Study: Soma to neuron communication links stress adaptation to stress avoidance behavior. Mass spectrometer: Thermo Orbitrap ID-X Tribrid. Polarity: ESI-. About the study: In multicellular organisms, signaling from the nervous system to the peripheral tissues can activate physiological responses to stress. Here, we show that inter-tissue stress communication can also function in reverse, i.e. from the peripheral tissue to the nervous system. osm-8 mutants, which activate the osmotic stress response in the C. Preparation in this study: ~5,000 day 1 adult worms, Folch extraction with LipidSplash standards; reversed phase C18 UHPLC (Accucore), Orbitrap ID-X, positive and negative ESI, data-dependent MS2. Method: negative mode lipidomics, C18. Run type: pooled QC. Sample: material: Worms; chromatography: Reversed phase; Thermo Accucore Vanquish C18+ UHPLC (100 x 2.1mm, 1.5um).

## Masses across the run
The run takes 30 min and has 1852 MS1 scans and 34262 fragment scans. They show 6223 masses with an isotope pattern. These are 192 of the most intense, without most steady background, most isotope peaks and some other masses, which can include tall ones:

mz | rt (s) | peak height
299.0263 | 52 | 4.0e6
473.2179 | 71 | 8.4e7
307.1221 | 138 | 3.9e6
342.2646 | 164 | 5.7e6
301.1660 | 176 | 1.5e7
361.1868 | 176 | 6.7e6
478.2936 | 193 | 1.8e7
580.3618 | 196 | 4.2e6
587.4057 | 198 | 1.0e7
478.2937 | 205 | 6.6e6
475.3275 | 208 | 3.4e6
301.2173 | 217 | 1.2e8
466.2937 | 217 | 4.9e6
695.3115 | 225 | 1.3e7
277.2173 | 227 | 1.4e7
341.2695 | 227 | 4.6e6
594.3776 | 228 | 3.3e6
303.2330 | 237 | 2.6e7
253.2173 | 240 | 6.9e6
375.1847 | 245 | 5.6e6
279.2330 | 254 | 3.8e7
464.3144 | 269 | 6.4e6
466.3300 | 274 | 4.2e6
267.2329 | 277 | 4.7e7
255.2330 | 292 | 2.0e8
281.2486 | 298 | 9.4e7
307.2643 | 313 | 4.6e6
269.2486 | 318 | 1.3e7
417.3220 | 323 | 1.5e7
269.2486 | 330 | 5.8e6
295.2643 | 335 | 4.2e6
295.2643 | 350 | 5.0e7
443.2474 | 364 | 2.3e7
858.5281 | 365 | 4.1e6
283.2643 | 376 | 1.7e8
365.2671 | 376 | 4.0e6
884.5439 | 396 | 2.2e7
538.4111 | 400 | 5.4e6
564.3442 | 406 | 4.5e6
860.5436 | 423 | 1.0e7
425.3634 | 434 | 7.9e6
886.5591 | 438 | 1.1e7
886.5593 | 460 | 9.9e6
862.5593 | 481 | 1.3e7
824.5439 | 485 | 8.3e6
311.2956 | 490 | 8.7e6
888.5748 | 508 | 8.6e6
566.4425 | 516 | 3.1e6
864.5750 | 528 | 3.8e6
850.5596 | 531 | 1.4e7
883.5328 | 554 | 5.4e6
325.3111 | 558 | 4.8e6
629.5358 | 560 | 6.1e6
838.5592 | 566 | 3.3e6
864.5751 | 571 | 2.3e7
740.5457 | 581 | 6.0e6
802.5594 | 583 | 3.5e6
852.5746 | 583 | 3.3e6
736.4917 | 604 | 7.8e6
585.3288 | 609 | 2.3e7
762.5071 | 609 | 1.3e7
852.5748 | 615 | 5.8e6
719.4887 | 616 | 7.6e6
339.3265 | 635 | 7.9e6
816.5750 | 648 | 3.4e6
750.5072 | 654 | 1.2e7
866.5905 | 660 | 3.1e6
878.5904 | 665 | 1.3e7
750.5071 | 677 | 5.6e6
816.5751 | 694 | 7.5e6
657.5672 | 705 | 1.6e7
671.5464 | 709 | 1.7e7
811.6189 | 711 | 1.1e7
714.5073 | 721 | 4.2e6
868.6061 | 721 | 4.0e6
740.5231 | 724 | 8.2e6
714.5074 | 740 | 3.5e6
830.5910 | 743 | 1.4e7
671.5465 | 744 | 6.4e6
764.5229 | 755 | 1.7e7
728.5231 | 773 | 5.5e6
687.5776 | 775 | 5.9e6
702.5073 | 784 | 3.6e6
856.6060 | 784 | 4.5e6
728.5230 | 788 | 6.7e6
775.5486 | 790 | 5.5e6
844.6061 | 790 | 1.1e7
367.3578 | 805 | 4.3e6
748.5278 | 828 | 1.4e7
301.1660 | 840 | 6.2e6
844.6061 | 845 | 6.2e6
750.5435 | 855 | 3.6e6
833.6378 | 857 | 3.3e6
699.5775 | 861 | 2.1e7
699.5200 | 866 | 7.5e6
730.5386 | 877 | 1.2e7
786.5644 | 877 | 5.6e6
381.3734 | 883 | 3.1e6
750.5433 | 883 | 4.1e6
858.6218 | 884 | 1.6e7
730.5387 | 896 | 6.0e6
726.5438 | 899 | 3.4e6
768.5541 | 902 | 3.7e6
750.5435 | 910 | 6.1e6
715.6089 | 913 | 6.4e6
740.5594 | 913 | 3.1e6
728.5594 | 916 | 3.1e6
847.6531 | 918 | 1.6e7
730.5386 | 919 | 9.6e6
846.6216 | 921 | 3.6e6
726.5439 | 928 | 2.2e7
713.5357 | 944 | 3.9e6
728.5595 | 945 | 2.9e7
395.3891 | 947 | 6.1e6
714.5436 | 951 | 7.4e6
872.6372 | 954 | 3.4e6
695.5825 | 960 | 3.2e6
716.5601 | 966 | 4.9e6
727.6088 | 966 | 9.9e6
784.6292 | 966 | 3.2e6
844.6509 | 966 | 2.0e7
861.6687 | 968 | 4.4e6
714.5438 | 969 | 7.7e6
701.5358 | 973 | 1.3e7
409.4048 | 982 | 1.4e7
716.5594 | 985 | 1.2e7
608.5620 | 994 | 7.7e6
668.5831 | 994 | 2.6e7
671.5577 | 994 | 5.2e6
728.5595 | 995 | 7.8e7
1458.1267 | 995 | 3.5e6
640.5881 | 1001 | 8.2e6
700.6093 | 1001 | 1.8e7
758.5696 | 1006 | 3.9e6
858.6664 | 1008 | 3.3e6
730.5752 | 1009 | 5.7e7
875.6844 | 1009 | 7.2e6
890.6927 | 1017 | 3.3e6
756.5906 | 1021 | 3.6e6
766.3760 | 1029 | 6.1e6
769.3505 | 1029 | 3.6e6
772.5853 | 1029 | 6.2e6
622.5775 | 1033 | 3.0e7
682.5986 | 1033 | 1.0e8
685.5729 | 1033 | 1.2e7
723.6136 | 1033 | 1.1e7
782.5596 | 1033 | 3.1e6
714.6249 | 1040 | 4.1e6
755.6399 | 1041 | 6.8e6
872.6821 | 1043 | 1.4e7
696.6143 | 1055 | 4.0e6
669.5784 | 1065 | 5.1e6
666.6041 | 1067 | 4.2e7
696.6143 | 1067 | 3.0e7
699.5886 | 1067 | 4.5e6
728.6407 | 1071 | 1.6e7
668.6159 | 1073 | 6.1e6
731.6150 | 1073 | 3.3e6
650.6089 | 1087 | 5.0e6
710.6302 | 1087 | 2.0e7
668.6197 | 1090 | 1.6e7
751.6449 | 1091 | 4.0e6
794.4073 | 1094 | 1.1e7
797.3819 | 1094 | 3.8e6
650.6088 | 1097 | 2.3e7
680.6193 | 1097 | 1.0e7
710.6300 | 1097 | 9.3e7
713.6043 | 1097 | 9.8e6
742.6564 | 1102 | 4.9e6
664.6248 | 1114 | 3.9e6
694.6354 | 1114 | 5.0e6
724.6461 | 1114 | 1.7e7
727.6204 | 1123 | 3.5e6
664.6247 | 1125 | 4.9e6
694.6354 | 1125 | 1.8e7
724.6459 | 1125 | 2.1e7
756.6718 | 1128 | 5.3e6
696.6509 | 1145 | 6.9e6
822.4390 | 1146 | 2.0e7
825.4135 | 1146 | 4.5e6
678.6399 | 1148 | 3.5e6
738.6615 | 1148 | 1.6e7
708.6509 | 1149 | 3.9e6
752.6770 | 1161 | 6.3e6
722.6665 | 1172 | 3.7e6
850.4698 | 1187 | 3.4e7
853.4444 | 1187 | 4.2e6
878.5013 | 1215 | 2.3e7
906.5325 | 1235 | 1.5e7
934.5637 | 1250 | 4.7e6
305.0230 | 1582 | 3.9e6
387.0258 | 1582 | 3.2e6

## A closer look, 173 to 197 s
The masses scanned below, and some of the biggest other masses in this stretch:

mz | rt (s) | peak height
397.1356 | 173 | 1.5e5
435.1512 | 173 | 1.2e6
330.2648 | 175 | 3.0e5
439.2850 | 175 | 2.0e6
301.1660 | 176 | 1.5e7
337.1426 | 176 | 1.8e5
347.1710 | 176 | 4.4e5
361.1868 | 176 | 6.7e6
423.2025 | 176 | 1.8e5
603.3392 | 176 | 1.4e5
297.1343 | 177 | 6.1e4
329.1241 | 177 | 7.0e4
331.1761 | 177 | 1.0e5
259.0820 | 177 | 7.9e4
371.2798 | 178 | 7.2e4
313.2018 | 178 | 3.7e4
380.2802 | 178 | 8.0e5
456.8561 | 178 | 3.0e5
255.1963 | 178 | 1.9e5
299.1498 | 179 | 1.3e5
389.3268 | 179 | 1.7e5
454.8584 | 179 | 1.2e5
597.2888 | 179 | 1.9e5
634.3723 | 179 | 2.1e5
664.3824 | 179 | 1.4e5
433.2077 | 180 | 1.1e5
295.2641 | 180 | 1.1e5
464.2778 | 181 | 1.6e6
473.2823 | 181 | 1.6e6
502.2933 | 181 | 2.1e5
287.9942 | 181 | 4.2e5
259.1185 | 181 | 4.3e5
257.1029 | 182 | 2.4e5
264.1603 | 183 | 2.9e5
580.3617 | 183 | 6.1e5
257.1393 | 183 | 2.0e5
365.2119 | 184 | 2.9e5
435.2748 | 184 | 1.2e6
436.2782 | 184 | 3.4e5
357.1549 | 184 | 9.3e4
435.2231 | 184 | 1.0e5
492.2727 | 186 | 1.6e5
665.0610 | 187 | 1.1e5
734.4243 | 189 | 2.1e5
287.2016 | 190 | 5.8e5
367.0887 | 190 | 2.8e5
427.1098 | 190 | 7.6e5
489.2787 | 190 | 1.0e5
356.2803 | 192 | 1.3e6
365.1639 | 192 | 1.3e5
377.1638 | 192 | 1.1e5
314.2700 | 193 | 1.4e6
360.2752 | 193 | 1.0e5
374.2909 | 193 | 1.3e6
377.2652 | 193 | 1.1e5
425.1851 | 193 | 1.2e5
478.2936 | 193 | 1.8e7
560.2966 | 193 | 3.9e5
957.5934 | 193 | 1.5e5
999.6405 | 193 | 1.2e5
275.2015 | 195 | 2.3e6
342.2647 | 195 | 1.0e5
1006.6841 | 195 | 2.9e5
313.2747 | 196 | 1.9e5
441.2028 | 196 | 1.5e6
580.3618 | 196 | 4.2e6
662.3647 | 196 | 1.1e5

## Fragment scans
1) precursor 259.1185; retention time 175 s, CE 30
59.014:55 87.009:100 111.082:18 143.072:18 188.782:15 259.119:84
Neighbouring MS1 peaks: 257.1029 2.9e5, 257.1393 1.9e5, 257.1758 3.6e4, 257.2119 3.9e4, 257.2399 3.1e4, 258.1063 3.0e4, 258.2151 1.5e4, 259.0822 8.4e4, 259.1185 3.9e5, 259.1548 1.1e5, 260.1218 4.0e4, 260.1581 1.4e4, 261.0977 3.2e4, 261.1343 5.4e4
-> The ion is C12H19O6-. Estimated probability 0.97.
Possible structures for C12H20O6 [M-H]- (probability):
8-[(2S,4S)-2,4-dihydroxy-3-oxooxolan-2-yl]octanoic acid, O=C(O)CCCCCCCC1(O)OCC(O)C1=O 0.17
something else 0.83
Peaks:
59.014 C2H3O2-
87.009 C3H3O3-
111.082 C7H11O-
143.072 C7H11O3-
259.119 C12H19O6- (precursor)

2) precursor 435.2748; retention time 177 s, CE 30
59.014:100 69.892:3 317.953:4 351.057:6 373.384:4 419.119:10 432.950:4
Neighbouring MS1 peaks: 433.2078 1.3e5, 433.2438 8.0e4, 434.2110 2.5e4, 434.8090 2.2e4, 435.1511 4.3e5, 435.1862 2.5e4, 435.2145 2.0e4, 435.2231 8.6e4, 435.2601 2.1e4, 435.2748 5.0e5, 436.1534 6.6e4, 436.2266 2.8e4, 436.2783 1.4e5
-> Tentative composition C25H39O6-. A better scan would help confirm this. Estimated probability 0.88. The spectrum may be mixed.
Peaks:
59.014 C2H3O2-

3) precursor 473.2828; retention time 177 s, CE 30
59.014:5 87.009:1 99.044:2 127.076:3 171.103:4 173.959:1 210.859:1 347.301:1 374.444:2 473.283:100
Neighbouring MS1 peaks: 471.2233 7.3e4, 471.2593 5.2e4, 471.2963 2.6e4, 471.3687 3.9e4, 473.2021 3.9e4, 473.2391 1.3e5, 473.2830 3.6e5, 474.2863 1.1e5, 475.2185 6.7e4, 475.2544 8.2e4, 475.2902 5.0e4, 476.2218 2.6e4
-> Unknown.

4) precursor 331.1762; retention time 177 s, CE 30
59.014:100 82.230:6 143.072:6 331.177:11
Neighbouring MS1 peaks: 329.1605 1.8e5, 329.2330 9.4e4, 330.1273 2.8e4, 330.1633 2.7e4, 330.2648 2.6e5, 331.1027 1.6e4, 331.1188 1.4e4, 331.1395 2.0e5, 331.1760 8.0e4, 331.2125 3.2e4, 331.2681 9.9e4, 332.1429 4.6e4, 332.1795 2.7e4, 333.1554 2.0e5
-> The ion is C16H27O7-. A better scan would help confirm this. Estimated probability 0.96. The spectrum may be mixed.
Peaks:
59.014 C2H3O2-
143.072 C7H11O3-
331.177 C16H27O7- (precursor)

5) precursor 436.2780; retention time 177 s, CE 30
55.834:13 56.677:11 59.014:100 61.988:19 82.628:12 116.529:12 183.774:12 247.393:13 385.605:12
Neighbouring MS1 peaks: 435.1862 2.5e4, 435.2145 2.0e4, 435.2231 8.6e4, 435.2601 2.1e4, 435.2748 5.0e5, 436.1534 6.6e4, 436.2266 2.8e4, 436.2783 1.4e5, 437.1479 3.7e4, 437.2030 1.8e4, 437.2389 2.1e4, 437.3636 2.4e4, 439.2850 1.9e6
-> Tentative composition C25H39O6-. The selected precursor is its M+1 isotope peak.

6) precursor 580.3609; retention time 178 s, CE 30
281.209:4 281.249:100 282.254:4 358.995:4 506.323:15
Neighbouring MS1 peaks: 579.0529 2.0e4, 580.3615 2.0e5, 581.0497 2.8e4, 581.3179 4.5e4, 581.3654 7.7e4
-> Likely the lipid LPC 18:1 (C26H52NO7P, [M+CH3COO]-). Estimated probability 0.87.
Peaks:
281.249 C18H33O2-

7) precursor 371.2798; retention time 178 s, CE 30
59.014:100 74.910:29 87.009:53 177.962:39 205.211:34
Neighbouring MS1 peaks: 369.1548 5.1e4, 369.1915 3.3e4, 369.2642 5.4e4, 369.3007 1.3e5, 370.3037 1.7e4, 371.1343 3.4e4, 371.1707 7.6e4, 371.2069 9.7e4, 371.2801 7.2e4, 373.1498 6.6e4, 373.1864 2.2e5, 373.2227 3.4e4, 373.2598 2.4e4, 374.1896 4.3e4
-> The ion is C21H39O5-. Estimated probability 0.92.
Peaks:
59.014 C2H3O2-
87.009 C3H3O3-

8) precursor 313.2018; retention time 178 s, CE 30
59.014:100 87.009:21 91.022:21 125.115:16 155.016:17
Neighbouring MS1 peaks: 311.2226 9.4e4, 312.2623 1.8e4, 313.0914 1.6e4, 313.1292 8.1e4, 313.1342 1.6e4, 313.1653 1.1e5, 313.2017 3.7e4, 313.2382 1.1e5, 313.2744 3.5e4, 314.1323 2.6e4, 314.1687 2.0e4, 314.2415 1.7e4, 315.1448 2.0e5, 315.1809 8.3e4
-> The ion is C17H29O5-. Estimated probability 0.95.
Peaks:
59.014 C2H3O2-
87.009 C3H3O3-

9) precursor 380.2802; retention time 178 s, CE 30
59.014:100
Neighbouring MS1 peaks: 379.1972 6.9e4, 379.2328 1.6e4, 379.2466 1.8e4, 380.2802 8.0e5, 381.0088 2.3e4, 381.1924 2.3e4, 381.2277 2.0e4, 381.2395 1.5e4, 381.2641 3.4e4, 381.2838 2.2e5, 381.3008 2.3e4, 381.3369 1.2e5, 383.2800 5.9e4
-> The ion is C22H38NO4-. Estimated probability 0.98.
Peaks:
59.014 C2H3O2-

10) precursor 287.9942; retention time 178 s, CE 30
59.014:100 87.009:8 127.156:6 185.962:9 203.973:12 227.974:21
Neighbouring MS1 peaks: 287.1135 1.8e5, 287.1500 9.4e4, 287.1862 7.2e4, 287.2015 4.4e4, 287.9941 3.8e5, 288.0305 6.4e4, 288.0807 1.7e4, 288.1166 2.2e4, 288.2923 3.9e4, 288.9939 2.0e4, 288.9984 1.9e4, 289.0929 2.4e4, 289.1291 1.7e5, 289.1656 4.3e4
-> Mass differences fit C2H4O2 to 227.974. Tentative formulas, best first: C8H8N3O5P2-, score 0.63. Top candidate: [M-H]- of C8H9N3O5P2. Under C8H8N3O5P2-: peaks explained: 227.974 C6H4N3O3P2-, 203.973 C4H4N3O3P2-, 59.014 C2H3O2-.

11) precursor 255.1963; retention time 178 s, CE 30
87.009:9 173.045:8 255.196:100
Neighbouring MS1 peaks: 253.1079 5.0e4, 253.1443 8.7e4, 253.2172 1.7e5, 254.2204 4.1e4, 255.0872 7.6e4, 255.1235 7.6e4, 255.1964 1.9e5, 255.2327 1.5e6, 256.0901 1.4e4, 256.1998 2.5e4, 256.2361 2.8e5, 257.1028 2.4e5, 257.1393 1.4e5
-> Tentative composition C15H27O3-. Estimated probability 0.59. The spectrum may be mixed.
Peaks:
87.009 C3H3O3-
255.196 C15H27O3- (precursor)

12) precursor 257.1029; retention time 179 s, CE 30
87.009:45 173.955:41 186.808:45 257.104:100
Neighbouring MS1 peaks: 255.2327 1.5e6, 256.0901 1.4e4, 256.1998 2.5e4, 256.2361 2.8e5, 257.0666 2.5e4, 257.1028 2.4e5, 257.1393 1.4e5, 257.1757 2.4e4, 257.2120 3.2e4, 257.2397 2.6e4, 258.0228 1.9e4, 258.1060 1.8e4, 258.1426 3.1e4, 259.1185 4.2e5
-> The ion is C12H17O6-. A better scan would help confirm this. The spectrum may be mixed.

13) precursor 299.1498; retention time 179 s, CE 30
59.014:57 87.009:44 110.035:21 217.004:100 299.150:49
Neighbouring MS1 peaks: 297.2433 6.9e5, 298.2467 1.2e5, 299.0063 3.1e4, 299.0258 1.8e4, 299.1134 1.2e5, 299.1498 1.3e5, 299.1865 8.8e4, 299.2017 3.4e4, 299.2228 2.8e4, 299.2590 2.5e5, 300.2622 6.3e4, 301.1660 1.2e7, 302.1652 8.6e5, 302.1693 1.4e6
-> Tentative composition C15H23O6-. This ion alone may not settle the call. The spectrum may be mixed.

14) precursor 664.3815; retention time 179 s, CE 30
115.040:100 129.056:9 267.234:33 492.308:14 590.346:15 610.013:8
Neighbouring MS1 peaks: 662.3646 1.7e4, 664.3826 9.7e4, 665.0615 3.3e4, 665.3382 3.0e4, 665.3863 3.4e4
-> Likely the lipid PC 22:2;O (C30H56NO9P, [M+CH3COO]-). Estimated probability 0.73.
Peaks:
115.040 C5H7O3-
129.056 C6H9O3-
267.234 C17H31O2-
492.308 C24H47NO7P-
590.346 C29H53NO9P-

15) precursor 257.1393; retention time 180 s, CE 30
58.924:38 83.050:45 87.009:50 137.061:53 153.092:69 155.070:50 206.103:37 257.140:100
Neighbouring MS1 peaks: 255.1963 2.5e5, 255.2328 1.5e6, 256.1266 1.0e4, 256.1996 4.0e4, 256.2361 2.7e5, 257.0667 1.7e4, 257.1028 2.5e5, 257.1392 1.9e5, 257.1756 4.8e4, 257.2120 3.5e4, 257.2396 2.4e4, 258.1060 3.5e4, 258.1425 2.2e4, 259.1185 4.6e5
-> The ion is C13H21O5-. A better scan would help confirm this. Estimated probability 0.96. The spectrum may be mixed.
Peaks:
83.050 C5H7O-
87.009 C3H3O3-
137.061 C8H9O2-
153.092 C9H13O2-
257.140 C13H21O5- (precursor)

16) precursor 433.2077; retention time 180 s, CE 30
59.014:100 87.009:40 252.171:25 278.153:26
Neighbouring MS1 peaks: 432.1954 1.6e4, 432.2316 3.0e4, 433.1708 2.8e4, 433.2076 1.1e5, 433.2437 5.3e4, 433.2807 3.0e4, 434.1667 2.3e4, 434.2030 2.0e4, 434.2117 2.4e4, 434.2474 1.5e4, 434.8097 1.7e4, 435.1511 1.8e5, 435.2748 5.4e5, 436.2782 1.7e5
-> The ion is C20H33O10-. A better scan would help confirm this. Estimated probability 0.95.
Peaks:
59.014 C2H3O2-
87.009 C3H3O3-
278.153 C16H22O4-•

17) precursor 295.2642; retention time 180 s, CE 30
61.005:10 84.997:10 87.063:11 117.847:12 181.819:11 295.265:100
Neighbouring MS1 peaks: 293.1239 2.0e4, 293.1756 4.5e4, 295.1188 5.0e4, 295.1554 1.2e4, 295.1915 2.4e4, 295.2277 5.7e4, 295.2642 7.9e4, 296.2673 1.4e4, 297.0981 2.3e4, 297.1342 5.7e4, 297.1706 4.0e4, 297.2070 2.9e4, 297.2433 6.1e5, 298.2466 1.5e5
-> The ion is C19H35O2-. A better scan would help confirm this. The spectrum may be mixed.

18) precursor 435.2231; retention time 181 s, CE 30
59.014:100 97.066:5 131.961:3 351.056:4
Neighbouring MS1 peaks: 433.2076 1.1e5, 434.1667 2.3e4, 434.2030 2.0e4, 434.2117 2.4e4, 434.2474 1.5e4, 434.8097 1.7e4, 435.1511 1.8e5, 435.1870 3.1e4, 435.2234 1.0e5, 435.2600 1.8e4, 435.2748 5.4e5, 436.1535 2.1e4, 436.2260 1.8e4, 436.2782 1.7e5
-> Tentative composition C20H35O10-. Estimated probability 0.71. The spectrum may be mixed.
Peaks:
59.014 C2H3O2-
97.066 C6H9O-

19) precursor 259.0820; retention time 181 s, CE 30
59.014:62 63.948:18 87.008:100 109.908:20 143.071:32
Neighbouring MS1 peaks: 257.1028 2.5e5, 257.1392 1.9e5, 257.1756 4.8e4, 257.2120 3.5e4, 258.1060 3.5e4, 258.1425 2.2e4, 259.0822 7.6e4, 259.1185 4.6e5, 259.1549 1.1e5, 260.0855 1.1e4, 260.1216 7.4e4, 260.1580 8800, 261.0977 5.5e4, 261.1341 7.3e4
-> Likely formula C11H16O7 ([M-H]-, ion C11H15O7-). Estimated probability 0.72. The spectrum may be mixed.
Peaks:
59.014 C2H3O2-
87.008 C3H3O3-
143.071 C7H11O3-

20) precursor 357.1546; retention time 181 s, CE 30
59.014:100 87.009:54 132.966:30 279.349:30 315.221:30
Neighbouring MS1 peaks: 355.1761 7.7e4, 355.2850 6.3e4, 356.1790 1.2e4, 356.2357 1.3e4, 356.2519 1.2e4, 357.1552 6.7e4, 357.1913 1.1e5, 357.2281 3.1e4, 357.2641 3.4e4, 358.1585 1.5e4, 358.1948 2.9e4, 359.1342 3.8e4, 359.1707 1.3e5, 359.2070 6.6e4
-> The ion is C17H25O8-. A better scan would help confirm this. Estimated probability 0.96. The spectrum may be mixed.
Peaks:
59.014 C2H3O2-
87.009 C3H3O3-

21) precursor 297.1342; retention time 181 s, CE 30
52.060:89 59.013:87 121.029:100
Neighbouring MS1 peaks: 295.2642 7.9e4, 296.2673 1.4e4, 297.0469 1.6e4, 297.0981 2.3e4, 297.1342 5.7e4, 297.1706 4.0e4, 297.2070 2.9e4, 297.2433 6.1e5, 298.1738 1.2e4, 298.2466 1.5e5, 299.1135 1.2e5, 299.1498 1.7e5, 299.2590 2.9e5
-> Tentative composition C15H21O6-. Estimated probability 0.88. The spectrum may be mixed.
Peaks:
59.013 C2H3O2-
121.029 C7H5O2-

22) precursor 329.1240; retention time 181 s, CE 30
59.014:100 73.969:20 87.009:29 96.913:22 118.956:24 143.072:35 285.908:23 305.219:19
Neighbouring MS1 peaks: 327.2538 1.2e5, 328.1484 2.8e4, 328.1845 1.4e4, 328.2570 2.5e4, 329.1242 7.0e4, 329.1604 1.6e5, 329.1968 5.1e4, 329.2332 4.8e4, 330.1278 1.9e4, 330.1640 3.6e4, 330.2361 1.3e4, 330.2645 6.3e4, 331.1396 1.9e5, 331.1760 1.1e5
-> Tentative composition C15H21O8-. A better scan would help confirm this. Estimated probability 0.80. The spectrum may be mixed.
Peaks:
59.014 C2H3O2-
87.009 C3H3O3-
143.072 C7H11O3-

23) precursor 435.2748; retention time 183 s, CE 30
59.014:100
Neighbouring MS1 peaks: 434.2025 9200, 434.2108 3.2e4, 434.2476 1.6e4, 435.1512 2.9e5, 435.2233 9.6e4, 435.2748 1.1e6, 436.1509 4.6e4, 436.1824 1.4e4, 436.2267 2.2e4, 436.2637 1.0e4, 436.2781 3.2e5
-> The ion is C25H39O6-. Estimated probability 0.95.
Peaks:
59.014 C2H3O2-

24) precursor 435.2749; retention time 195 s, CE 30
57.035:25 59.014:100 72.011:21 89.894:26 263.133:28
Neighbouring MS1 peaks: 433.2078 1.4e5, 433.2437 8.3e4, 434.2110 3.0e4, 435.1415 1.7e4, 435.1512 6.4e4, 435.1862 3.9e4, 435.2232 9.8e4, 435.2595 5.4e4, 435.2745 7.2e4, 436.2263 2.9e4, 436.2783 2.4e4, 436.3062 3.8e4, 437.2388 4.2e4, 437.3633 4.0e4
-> The ion is C25H39O6-. Estimated probability 0.90.
Peaks:
57.035 C3H5O-
59.014 C2H3O2-

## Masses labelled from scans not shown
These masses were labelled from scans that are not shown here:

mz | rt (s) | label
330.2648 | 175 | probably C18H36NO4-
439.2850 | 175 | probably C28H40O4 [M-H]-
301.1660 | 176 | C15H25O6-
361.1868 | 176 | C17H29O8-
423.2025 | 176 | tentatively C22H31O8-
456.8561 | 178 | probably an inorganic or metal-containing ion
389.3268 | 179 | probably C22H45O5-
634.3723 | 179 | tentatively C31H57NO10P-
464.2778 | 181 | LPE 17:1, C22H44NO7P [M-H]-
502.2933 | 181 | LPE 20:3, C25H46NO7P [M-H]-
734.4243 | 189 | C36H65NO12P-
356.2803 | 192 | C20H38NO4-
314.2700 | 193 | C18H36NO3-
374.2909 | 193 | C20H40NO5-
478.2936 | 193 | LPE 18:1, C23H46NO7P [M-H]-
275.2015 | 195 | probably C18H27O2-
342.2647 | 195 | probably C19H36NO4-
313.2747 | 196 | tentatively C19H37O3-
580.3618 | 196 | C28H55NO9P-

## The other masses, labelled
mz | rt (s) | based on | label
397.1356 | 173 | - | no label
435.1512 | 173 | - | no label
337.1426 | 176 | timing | probably [M+Cl]- of the molecule that gives 301.1660 (C15H26O6)
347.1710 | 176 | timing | probably [M+HCOO]- of the molecule that gives 301.1660 (C15H26O6)
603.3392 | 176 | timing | probably [2M-H]- of the molecule that gives 301.1660 (C15H26O6)
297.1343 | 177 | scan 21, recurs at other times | tentatively C15H21O6- (the spectrum may be mixed) (perhaps background, or a peak's tail)
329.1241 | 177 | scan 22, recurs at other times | tentatively C15H21O8- (the spectrum may be mixed) (perhaps background, or a peak's tail)
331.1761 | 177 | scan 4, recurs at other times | probably C16H27O7- (the spectrum may be mixed) (perhaps background, or a peak's tail)
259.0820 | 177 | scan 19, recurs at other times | probably C11H16O7 [M-H]- (the spectrum may be mixed) (perhaps background, or a peak's tail)
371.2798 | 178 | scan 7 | C21H39O5-
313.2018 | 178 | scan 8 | C17H29O5-
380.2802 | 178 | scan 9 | C22H38NO4-
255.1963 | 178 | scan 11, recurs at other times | tentatively C15H27O3- (the spectrum may be mixed) (perhaps background, or a peak's tail)
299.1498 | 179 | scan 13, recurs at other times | tentatively C15H23O6- (the spectrum may be mixed) (perhaps background, or a peak's tail)
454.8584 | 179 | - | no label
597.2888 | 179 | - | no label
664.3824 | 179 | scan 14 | likely PC 22:2;O, C30H56NO9P [M+CH3COO]-
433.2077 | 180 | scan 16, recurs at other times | probably C20H33O10- (perhaps background, or a peak's tail)
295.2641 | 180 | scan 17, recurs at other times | probably C19H35O2- (the spectrum may be mixed) (perhaps background, or a peak's tail)
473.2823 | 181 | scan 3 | no label
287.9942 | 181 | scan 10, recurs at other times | no label (perhaps background, or a peak's tail)
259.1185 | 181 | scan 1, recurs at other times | C12H19O6- (perhaps background, or a peak's tail)
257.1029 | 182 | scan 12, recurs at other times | probably C12H17O6- (the spectrum may be mixed) (perhaps background, or a peak's tail)
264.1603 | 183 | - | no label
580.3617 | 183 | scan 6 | likely LPC 18:1, C26H52NO7P [M+CH3COO]-
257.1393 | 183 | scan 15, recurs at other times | probably C13H21O5- (the spectrum may be mixed) (perhaps background, or a peak's tail)
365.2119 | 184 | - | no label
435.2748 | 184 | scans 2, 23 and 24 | tentatively C25H39O6- (the spectrum may be mixed)
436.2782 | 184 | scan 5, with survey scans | probably an isotope peak of 435.2748
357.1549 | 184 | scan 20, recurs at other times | probably C17H25O8- (the spectrum may be mixed) (perhaps background, or a peak's tail)
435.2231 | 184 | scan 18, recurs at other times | tentatively C20H35O10- (the spectrum may be mixed) (perhaps background, or a peak's tail)
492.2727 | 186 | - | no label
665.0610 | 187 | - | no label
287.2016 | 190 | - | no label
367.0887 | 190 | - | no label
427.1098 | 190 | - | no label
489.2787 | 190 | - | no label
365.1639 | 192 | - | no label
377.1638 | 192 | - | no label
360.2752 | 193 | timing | probably [M+HCOO]- of the molecule that gives 314.2700 (C18H37NO3)
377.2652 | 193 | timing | probably [M+NO3]- of the molecule that gives 314.2700 (C18H37NO3)
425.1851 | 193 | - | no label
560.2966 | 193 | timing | probably [M-H+CH3COONa]- of the molecule that gives 478.2936 (LPE 18:1)
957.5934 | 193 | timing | probably [2M-H]- of the molecule that gives 478.2936 (LPE 18:1)
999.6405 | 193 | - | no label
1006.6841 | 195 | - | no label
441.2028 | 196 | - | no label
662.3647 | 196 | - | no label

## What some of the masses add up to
- At 176 s, 4 masses probably come from one molecule, C15H26O6: 301.1660 [M-H]-, 347.1710 [M+HCOO]-, 337.1426 [M+Cl]- and 603.3392 [2M-H]-.
- At 193 s, 3 masses probably come from one molecule, LPE 18:1 (C23H46NO7P): 478.2936 [M-H]-, 560.2966 [M-H+CH3COONa]- and 957.5934 [2M-H]-.
- At 193 s, 3 masses probably come from one molecule, C18H37NO3: 314.2700 [M-H]-, 360.2752 [M+HCOO]- and 377.2652 [M+NO3]-.